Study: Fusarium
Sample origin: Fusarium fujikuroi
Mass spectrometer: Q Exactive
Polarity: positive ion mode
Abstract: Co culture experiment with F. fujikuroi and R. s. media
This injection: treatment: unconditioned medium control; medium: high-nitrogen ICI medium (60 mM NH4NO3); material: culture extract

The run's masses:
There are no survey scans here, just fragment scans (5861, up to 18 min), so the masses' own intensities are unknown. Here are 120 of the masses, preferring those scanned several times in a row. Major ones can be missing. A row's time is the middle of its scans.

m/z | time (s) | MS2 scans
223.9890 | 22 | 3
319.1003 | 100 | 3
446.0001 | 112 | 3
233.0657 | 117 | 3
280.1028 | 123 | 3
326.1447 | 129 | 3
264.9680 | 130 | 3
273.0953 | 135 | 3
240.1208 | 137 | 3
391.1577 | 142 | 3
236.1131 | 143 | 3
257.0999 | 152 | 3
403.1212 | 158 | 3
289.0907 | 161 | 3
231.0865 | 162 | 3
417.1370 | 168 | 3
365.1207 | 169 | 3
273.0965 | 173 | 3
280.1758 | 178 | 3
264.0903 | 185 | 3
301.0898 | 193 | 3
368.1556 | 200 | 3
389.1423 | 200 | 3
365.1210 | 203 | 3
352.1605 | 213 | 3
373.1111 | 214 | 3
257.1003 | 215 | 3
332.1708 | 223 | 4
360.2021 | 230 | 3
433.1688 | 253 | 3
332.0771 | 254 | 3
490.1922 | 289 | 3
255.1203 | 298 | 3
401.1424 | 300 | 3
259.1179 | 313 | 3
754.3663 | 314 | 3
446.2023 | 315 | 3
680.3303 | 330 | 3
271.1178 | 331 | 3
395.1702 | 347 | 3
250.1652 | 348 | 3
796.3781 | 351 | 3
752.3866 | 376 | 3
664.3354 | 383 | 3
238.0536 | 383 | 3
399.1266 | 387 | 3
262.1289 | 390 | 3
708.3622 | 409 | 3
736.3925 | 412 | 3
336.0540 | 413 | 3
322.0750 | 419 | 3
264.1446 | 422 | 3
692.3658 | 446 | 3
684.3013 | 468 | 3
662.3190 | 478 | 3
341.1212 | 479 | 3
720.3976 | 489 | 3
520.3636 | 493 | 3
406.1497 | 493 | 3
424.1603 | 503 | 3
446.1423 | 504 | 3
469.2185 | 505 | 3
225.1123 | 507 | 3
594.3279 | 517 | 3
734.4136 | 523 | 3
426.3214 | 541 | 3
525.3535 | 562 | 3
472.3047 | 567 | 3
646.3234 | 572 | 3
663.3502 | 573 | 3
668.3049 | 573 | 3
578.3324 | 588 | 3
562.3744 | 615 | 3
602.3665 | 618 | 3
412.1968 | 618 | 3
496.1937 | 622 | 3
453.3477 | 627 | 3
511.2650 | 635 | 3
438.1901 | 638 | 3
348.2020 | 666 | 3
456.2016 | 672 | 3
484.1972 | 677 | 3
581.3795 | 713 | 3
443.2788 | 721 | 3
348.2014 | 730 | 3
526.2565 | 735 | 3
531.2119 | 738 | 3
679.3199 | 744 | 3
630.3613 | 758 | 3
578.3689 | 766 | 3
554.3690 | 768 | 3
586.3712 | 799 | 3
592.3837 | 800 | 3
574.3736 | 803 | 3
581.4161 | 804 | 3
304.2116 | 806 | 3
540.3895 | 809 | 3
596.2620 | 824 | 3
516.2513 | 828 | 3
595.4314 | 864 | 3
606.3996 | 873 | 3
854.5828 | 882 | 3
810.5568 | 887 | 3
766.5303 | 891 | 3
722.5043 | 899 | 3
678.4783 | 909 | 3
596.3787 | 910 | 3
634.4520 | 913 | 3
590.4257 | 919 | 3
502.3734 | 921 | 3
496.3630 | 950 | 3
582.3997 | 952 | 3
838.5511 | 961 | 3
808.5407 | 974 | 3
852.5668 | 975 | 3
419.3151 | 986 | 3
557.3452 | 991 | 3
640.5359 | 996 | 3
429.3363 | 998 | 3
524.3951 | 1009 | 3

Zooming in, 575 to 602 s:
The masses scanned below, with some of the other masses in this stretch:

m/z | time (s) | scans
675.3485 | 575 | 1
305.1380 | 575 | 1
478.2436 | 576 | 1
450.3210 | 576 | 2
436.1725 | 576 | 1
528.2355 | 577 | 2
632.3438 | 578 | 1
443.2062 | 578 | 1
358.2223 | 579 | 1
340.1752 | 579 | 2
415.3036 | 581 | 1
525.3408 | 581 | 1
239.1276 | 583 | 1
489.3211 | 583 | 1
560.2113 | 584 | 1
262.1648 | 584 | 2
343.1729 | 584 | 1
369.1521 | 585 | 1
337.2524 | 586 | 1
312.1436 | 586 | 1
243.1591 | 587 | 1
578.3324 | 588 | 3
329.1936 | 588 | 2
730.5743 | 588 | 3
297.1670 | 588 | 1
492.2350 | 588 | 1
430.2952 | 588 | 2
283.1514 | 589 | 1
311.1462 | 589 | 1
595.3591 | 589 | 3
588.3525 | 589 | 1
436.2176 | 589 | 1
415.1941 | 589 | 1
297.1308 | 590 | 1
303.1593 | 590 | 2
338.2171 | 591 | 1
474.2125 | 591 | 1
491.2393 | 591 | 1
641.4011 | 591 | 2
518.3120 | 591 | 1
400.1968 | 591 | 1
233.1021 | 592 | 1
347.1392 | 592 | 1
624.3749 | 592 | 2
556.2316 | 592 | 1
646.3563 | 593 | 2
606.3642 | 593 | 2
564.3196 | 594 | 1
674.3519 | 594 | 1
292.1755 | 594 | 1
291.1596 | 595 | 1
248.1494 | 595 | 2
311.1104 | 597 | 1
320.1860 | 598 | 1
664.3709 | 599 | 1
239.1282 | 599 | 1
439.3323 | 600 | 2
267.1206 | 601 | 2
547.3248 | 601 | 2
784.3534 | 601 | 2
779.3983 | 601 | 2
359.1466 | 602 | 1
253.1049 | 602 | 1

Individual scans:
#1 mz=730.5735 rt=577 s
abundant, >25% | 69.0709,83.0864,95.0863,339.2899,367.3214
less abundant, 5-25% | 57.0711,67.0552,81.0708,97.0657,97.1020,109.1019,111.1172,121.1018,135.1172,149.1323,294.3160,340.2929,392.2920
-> The ion is C41H81NO7P+. Estimated probability 1.00.
Assigned peaks: 67.0552 C5H7+; 69.0709 C5H9+; 81.0708 C6H9+; 83.0864 C6H11+; 95.0863 C7H11+; 97.0657 C6H9O+; 97.1020 C7H13+; 109.1019 C8H13+; 111.1172 C8H15+; 121.1018 C9H13+; 135.1172 C10H15+; 149.1323 C11H17+; 294.3160 C20H40N+; 339.2899 C21H39O3+; 367.3214 C23H43O3+; 392.2920 C20H43NO4P+

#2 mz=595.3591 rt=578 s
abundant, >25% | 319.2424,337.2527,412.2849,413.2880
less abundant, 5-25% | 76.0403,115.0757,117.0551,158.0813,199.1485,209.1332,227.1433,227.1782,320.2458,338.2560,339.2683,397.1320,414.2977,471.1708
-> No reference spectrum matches. Candidate ion formulas, none certain: C31H51N2O9+ 0.26. Low-mass fragments fit 117.0551 C5H9O3+, 115.0757 C6H11O2+, 76.0403 C2H6NO2+.

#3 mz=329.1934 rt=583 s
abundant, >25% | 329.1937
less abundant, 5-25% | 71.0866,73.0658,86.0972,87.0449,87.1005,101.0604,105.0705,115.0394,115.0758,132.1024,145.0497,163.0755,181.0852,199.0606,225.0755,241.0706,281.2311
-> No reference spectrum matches. No confident formula. Low-mass fragments fit 132.1024 C6H14NO2+, 115.0758 C6H11O2+, 115.0394 C5H7O3+, 105.0705 C8H9+, 101.0604 C5H9O2+, 87.0449 C4H7O2+, 86.0972 C5H12N+.

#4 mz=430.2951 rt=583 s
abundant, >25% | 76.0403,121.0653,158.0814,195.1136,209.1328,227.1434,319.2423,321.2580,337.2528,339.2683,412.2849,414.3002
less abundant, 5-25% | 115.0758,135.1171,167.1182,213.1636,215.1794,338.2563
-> The ion is C26H40NO4+. Estimated probability 1.00.
Assigned peaks: 76.0403 C2H6NO2+; 115.0758 C6H11O2+; 121.0653 C8H9O+; 135.1171 C10H15+; 158.0814 C7H12NO3+; 209.1328 C16H17+; 213.1636 C16H21+; 215.1794 C16H23+; 227.1434 C16H19O+; 319.2423 C24H31+; 321.2580 C24H33+; 337.2528 C24H33O+ (C2H7NO3 lost); 339.2683 C24H35O+ (C2H5NO3 lost); 412.2849 C26H38NO3+ (H2O lost)

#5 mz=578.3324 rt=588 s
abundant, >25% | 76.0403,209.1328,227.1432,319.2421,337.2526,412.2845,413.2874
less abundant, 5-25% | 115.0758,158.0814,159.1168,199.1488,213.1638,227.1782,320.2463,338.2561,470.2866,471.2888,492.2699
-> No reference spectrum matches. No confident formula. Low-mass fragments fit 159.1168 C12H15+, 115.0758 C6H11O2+, 76.0403 C2H6NO2+.

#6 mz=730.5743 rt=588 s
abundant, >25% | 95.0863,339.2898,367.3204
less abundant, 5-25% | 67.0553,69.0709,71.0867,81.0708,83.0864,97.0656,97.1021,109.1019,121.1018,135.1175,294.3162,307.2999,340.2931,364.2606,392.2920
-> The ion is C41H81NO7P+. Estimated probability 1.00. Likely class: Glycerophospholipids.
Assigned peaks: 67.0553 C5H7+; 69.0709 C5H9+; 71.0867 C5H11+; 81.0708 C6H9+; 83.0864 C6H11+; 95.0863 C7H11+; 97.0656 C6H9O+; 97.1021 C7H13+; 109.1019 C8H13+; 121.1018 C9H13+; 135.1175 C10H15+; 294.3162 C20H40N+; 307.2999 C21H39O+; 339.2898 C21H39O3+; 364.2606 C18H39NO4P+; 367.3204 C23H43O3+; 392.2920 C20H43NO4P+

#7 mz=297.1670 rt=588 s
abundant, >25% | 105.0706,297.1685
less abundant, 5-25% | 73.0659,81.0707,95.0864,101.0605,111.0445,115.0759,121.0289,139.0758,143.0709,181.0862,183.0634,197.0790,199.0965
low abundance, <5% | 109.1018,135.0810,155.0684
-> Ion C14H26NaO5+, likely [M+Na]+ of C14H26O5; structure open. Another ion of the same compound would help confirm this. Estimated probability 0.92.
Assigned peaks: 73.0659 C4H9O+; 81.0707 C6H9+; 95.0864 C7H11+; 101.0605 C5H9O2+; 105.0706 C8H9+; 109.1018 C8H13+; 111.0445 C6H7O2+; 115.0759 C6H11O2+; 121.0289 C7H5O2+; 135.0810 C9H11O+; 139.0758 C8H11O2+; 155.0684 C6H12NaO3+; 183.0634 C7H12NaO4+; 197.0790 C8H14NaO4+; 199.0965 C10H15O4+; 297.1685 precursor

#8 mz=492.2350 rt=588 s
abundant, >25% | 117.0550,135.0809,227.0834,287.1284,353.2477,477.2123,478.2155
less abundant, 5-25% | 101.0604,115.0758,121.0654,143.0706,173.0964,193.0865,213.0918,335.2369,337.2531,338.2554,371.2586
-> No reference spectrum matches. Candidate ion formulas, none certain: C22H39NO9P+ 0.21. Low-mass fragments fit 135.0809 C9H11O+, 121.0654 C8H9O+, 117.0550 C5H9O3+, 115.0758 C6H11O2+, 101.0604 C5H9O2+.

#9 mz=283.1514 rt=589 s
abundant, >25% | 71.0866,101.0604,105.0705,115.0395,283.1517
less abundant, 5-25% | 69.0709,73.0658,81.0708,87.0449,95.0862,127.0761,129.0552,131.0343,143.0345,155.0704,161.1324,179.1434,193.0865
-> Tentative composition C13H24NaO5+. Estimated probability 0.56.
Assigned peaks: 69.0709 C5H9+; 71.0866 C5H11+; 73.0658 C4H9O+; 81.0708 C6H9+; 87.0449 C4H7O2+; 95.0862 C7H11+; 101.0604 C5H9O2+; 105.0705 C8H9+; 115.0395 C5H7O3+; 127.0761 C7H11O2+; 129.0552 C6H9O3+; 131.0343 C5H7O4+; 143.0345 C6H7O4+; 155.0704 C8H11O3+; 161.1324 C12H17+; 179.1434 C12H19O+; 283.1517 precursor

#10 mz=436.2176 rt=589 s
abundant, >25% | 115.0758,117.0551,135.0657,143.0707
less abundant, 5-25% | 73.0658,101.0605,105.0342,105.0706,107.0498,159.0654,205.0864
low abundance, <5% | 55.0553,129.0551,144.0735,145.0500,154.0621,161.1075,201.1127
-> Ion C19H34NO10+, likely [M+NH4]+ of C19H30O10; structure open. Estimated probability 0.91.
Assigned peaks: 73.0658 C4H9O+; 101.0605 C5H9O2+; 105.0342 C7H5O+; 105.0706 C8H9+; 107.0498 C7H7O+; 115.0758 C6H11O2+; 117.0551 C5H9O3+; 129.0551 C6H9O3+; 135.0657 C5H11O4+; 145.0500 C6H9O4+; 159.0654 C7H11O4+; 201.1127 C10H17O4+; 205.0864 C12H13O3+

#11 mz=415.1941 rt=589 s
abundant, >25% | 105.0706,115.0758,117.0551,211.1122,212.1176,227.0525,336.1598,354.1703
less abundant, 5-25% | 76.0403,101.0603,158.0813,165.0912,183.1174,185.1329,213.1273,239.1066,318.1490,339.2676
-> Ion C23H28NO6+, likely [M+H]+ of C23H27NO6; structure open. What was isolated is the M+1 isotope of that ion. Estimated probability 0.83.

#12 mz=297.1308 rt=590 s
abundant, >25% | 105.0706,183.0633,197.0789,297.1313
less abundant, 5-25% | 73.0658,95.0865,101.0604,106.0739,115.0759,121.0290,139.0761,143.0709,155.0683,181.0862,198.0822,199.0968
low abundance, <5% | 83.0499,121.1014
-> Ion C13H22NaO6+, likely [M+Na]+ of C13H22O6; structure open. Estimated probability 0.96.
Assigned peaks: 73.0658 C4H9O+; 83.0499 C5H7O+; 95.0865 C7H11+; 101.0604 C5H9O2+; 105.0706 C8H9+; 115.0759 C6H11O2+; 121.0290 C7H5O2+; 121.1014 C9H13+; 139.0761 C8H11O2+; 155.0683 C6H12NaO3+; 181.0862 C10H13O3+; 183.0633 C7H12NaO4+; 197.0789 C8H14NaO4+; 199.0968 C10H15O4+ (C3H7NaO2 lost); 297.1313 precursor

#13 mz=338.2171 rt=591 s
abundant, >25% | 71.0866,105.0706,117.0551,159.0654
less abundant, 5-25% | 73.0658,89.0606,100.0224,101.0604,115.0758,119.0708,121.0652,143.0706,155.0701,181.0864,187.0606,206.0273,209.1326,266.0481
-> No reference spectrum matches. No confident formula. Low-mass fragments fit 121.0652 C8H9O+, 119.0708 C5H11O3+, 117.0551 C5H9O3+, 115.0758 C6H11O2+, 105.0706 C8H9+, 101.0604 C5H9O2+, 89.0606 C4H9O2+.

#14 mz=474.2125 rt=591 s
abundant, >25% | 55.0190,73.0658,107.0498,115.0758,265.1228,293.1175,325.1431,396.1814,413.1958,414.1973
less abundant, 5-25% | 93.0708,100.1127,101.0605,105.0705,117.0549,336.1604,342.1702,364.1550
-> Tentative composition C25H32NO8+. Estimated probability 0.84.
Assigned peaks: 73.0658 C4H9O+; 93.0708 C7H9+; 100.1127 C6H14N+; 101.0605 C5H9O2+; 105.0705 C8H9+; 107.0498 C7H7O+; 115.0758 C6H11O2+; 117.0549 C5H9O3+; 265.1228 C18H17O2+; 293.1175 C19H17O3+; 325.1431 C20H21O4+; 336.1604 C21H22NO3+; 342.1702 C20H24NO4+; 364.1550 C22H22NO4+; 396.1814 C23H26NO5+ (C2H6O3 lost); 413.1958 C24H29O6+ (CH3NO2 lost)

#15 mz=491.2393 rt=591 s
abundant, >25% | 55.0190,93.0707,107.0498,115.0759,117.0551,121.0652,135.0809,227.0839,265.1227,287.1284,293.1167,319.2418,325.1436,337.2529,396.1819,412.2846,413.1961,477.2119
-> Tentative composition C25H35N2O8+. Another ion of the same compound would help confirm this. Estimated probability 0.77.
Assigned peaks: 93.0707 C7H9+; 107.0498 C7H7O+; 115.0759 C6H11O2+; 117.0551 C5H9O3+; 121.0652 C8H9O+; 135.0809 C9H11O+; 265.1227 C18H17O2+; 287.1284 C17H19O4+; 319.2418 C24H31+; 325.1436 C20H21O4+; 337.2529 C24H33O+; 396.1819 C23H26NO5+; 413.1961 C24H29O6+ (CH6N2O2 lost)

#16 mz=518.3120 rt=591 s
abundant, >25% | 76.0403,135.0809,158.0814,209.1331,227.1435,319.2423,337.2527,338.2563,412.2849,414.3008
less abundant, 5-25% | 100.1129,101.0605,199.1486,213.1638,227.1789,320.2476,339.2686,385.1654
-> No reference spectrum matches. No confident formula. Low-mass fragments fit 135.0809 C9H11O+, 101.0605 C5H9O2+, 100.1129 C6H14N+, 76.0403 C2H6NO2+.

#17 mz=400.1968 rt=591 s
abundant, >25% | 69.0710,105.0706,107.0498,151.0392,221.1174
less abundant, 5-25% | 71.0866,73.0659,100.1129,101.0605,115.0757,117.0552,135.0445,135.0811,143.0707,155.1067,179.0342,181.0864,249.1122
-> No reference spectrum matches. No confident formula. Low-mass fragments fit 135.0811 C9H11O+, 117.0552 C5H9O3+, 115.0757 C6H11O2+, 107.0498 C7H7O+, 105.0706 C8H9+, 101.0605 C5H9O2+, 100.1129 C6H14N+.

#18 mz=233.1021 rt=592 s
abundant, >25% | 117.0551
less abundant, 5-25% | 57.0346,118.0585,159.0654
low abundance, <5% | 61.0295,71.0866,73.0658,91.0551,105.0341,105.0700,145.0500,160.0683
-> The ion is C10H17O6+. Estimated probability 1.00.
Assigned peaks: 57.0346 C3H5O+; 91.0551 C7H7+; 117.0551 C5H9O3+; 159.0654 C7H11O4+ (C3H6O2 lost)

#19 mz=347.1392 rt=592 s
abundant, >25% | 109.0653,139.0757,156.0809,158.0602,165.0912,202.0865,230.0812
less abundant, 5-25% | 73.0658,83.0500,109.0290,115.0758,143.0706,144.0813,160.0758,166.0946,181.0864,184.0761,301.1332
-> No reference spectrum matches. Candidate ion formulas, none certain: C21H19N2O3+ 0.80. The first would be C21H18N2O3 as [M+H]+. Under C21H19N2O3+: fragment formulas: 301.1332 C20H17N2O+, 230.0812 C13H12NO3+, 202.0865 C12H12NO2+, 184.0761 C12H10NO+, 181.0864 C10H13O3+, 165.0912 C10H13O2+, 160.0758 C10H10NO+, 158.0602 C10H8NO+, 156.0809 C11H10N+, 144.0813 C10H10N+, 139.0757 C8H11O2+, 115.0758 C6H11O2+, 109.0653 C7H9O+, 109.0290 C6H5O2+, 83.0500 C5H7O+, 73.0658 C4H9O+.

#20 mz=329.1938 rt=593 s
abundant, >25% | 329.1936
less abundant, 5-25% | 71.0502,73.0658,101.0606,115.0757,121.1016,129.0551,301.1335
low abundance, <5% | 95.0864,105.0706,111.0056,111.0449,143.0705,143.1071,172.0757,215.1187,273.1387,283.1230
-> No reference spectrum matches. No confident formula. Low-mass fragments fit 143.1071 C8H15O2+, 129.0551 C6H9O3+, 121.1016 C9H13+, 115.0757 C6H11O2+, 111.0449 C6H7O2+, 105.0706 C8H9+, 101.0606 C5H9O2+, 95.0864 C7H11+.

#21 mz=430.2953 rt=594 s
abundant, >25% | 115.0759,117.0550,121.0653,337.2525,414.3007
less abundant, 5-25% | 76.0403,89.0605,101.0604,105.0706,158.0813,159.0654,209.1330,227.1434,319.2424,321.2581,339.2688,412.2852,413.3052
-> The ion is C26H40NO4+. This scan alone may not settle the call. Estimated probability 0.97.
Assigned peaks: 76.0403 C2H6NO2+; 101.0604 C5H9O2+; 105.0706 C8H9+; 115.0759 C6H11O2+; 117.0550 C5H9O3+; 121.0653 C8H9O+; 158.0813 C7H12NO3+; 159.0654 C7H11O4+; 209.1330 C16H17+; 227.1434 C16H19O+; 319.2424 C24H31+; 321.2581 C24H33+; 337.2525 C24H33O+ (C2H7NO3 lost); 339.2688 C24H35O+ (C2H5NO3 lost); 412.2852 C26H38NO3+ (H2O lost)

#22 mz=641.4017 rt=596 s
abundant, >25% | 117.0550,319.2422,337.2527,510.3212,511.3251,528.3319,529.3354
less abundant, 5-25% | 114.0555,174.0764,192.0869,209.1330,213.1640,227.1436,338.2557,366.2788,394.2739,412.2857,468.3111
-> Ion C33H57N2O10+, likely [M+NH4]+ of C33H53NO10; structure open. Estimated probability 0.92.
Assigned peaks: 114.0555 C5H8NO2+; 117.0550 C5H9O3+; 174.0764 C7H12NO4+; 192.0869 C7H14NO5+; 209.1330 C16H17+; 213.1640 C16H21+; 227.1436 C16H19O+; 319.2422 C24H31+; 337.2527 C24H33O+; 394.2739 C23H38O5+•; 468.3111 C26H44O7+•; 510.3212 C31H44NO5+; 528.3319 C31H46NO6+

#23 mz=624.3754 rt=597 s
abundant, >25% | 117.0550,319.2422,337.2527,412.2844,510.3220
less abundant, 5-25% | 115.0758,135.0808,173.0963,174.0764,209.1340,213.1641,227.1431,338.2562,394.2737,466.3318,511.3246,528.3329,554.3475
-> Comes out with scan 22, and the two masses fit one molecule, C33H53NO10, as [M+NH4]+ there and [M+H]+ here. The ion is then C33H54NO10+.
Assigned peaks: 115.0758 C6H11O2+; 117.0550 C5H9O3+; 135.0808 C9H11O+; 173.0963 C12H13O+; 174.0764 C7H12NO4+; 209.1340 C16H17+; 213.1641 C16H21+; 227.1431 C16H19O+; 319.2422 C24H31+; 337.2527 C24H33O+; 394.2737 C23H38O5+•; 412.2844 C26H38NO3+; 466.3318 C30H44NO3+; 510.3220 C31H44NO5+; 528.3329 C31H46NO6+

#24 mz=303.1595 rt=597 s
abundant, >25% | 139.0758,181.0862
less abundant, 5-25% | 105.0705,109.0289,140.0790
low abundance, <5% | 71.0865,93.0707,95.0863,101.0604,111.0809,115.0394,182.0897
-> Ion C18H23O4+, likely [M+H]+ of C18H22O4; structure open. Estimated probability 0.75.
Assigned peaks: 105.0705 C8H9+; 109.0289 C6H5O2+; 139.0758 C8H11O2+; 181.0862 C10H13O3+

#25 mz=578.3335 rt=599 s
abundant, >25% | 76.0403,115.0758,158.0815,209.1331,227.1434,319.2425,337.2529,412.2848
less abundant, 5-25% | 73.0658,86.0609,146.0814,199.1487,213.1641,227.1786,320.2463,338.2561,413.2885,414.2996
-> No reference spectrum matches. No confident formula. Low-mass fragments fit 146.0814 C6H12NO3+, 115.0758 C6H11O2+, 86.0609 C4H8NO+.

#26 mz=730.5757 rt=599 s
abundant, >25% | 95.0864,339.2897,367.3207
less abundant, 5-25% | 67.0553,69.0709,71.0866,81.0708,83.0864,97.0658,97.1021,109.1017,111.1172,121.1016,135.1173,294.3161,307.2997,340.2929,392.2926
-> The ion is C41H81NO7P+. Estimated probability 1.00. Likely class: Glycerophospholipids.
Assigned peaks: 67.0553 C5H7+; 69.0709 C5H9+; 71.0866 C5H11+; 81.0708 C6H9+; 83.0864 C6H11+; 95.0864 C7H11+; 97.0658 C6H9O+; 97.1021 C7H13+; 109.1017 C8H13+; 111.1172 C8H15+; 121.1016 C9H13+; 135.1173 C10H15+; 294.3161 C20H40N+; 307.2997 C21H39O+; 339.2897 C21H39O3+; 367.3207 C23H43O3+; 392.2926 C20H43NO4P+

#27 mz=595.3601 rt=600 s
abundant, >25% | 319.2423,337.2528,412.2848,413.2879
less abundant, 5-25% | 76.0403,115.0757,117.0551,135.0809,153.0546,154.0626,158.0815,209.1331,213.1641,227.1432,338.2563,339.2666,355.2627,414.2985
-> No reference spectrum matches. No confident formula. Low-mass fragments fit 135.0809 C9H11O+, 117.0551 C5H9O3+, 115.0757 C6H11O2+, 76.0403 C2H6NO2+.

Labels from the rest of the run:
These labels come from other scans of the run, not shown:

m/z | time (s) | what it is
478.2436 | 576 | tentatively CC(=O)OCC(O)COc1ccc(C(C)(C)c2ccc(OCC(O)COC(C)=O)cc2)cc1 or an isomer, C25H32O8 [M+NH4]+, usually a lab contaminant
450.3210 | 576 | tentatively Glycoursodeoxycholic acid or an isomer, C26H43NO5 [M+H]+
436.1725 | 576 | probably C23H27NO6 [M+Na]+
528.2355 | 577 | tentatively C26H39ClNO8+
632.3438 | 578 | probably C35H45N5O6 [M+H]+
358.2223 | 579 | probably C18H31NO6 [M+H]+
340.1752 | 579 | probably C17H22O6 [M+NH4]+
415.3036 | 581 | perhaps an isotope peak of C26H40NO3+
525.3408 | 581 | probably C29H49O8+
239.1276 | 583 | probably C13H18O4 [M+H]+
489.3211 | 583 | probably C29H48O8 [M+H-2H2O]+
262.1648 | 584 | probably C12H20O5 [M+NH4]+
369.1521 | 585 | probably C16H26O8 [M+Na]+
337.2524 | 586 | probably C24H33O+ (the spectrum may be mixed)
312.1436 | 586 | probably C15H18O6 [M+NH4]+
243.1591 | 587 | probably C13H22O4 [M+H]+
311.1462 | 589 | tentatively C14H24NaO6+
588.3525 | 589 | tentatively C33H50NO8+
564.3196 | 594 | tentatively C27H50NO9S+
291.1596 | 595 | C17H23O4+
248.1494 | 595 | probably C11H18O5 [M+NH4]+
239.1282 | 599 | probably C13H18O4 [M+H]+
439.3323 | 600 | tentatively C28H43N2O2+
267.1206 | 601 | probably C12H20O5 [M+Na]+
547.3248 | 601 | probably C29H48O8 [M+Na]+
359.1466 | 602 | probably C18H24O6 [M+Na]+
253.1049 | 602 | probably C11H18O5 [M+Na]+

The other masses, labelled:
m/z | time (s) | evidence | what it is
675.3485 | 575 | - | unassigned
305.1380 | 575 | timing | probably [M+H-H2O]+ of the molecule that gives 340.1752 (C17H22O6)
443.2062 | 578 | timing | probably [M+H-H2O]+ of the molecule that gives 478.2436 (C25H32O8), usually a lab contaminant
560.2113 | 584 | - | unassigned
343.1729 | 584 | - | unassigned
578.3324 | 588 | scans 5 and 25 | unassigned
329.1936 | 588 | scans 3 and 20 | unassigned
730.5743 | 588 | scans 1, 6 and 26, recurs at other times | C41H81NO7P+ (perhaps background, or a peak's tail)
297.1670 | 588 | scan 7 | probably C14H26O5 [M+Na]+
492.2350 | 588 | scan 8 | unassigned
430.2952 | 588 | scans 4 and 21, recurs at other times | C26H40NO4+ (perhaps background, or a peak's tail)
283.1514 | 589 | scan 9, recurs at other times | tentatively C13H24NaO5+ (perhaps background, or a peak's tail)
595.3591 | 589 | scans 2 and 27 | unassigned
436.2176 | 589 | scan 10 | probably C19H30O10 [M+NH4]+
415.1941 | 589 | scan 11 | perhaps an isotope peak of C23H28NO6+
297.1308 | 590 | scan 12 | probably C13H22O6 [M+Na]+
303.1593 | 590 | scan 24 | probably C18H22O4 [M+H]+
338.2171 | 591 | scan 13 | unassigned
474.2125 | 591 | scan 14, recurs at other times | tentatively C25H32NO8+ (perhaps background, or a peak's tail)
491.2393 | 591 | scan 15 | tentatively C25H35N2O8+
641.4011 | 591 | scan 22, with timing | probably [M+NH4]+ of the molecule that gives 624.3749 (C33H53NO10)
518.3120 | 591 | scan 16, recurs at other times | unassigned (perhaps background, or a peak's tail)
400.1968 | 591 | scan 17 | unassigned
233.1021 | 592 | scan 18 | C10H17O6+
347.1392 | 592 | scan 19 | unassigned
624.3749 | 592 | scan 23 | probably C33H53NO10 [M+H]+
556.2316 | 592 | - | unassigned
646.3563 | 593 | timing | probably [M+Na]+ of the molecule that gives 624.3749 (C33H53NO10)
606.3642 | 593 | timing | probably [M+H-H2O]+ of the molecule that gives 624.3749 (C33H53NO10)
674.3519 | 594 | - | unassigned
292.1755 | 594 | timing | probably [M+NH4]+ of the molecule that gives 297.1308 (C13H22O6)
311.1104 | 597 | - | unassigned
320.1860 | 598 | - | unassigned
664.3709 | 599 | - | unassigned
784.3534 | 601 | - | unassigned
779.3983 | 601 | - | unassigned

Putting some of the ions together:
- At 576 s, 2 masses probably come from one molecule, tentatively CC(=O)OCC(O)COc1ccc(C(C)(C)c2ccc(OCC(O)COC(C)=O)cc2)cc1 or an isomer (C25H32O8), usually a lab contaminant: 478.2436 [M+NH4]+ and 443.2062 [M+H-H2O]+.
- At 579 s, 2 masses probably come from one molecule, C17H22O6: 340.1752 [M+NH4]+ and 305.1380 [M+H-H2O]+.
- At 590 s, 2 masses probably come from one molecule, C13H22O6: 297.1308 [M+Na]+ and 292.1755 [M+NH4]+.
- At 592 s, 4 masses probably come from one molecule, C33H53NO10: 624.3749 [M+H]+, 646.3563 [M+Na]+, 641.4011 [M+NH4]+ and 606.3642 [M+H-H2O]+.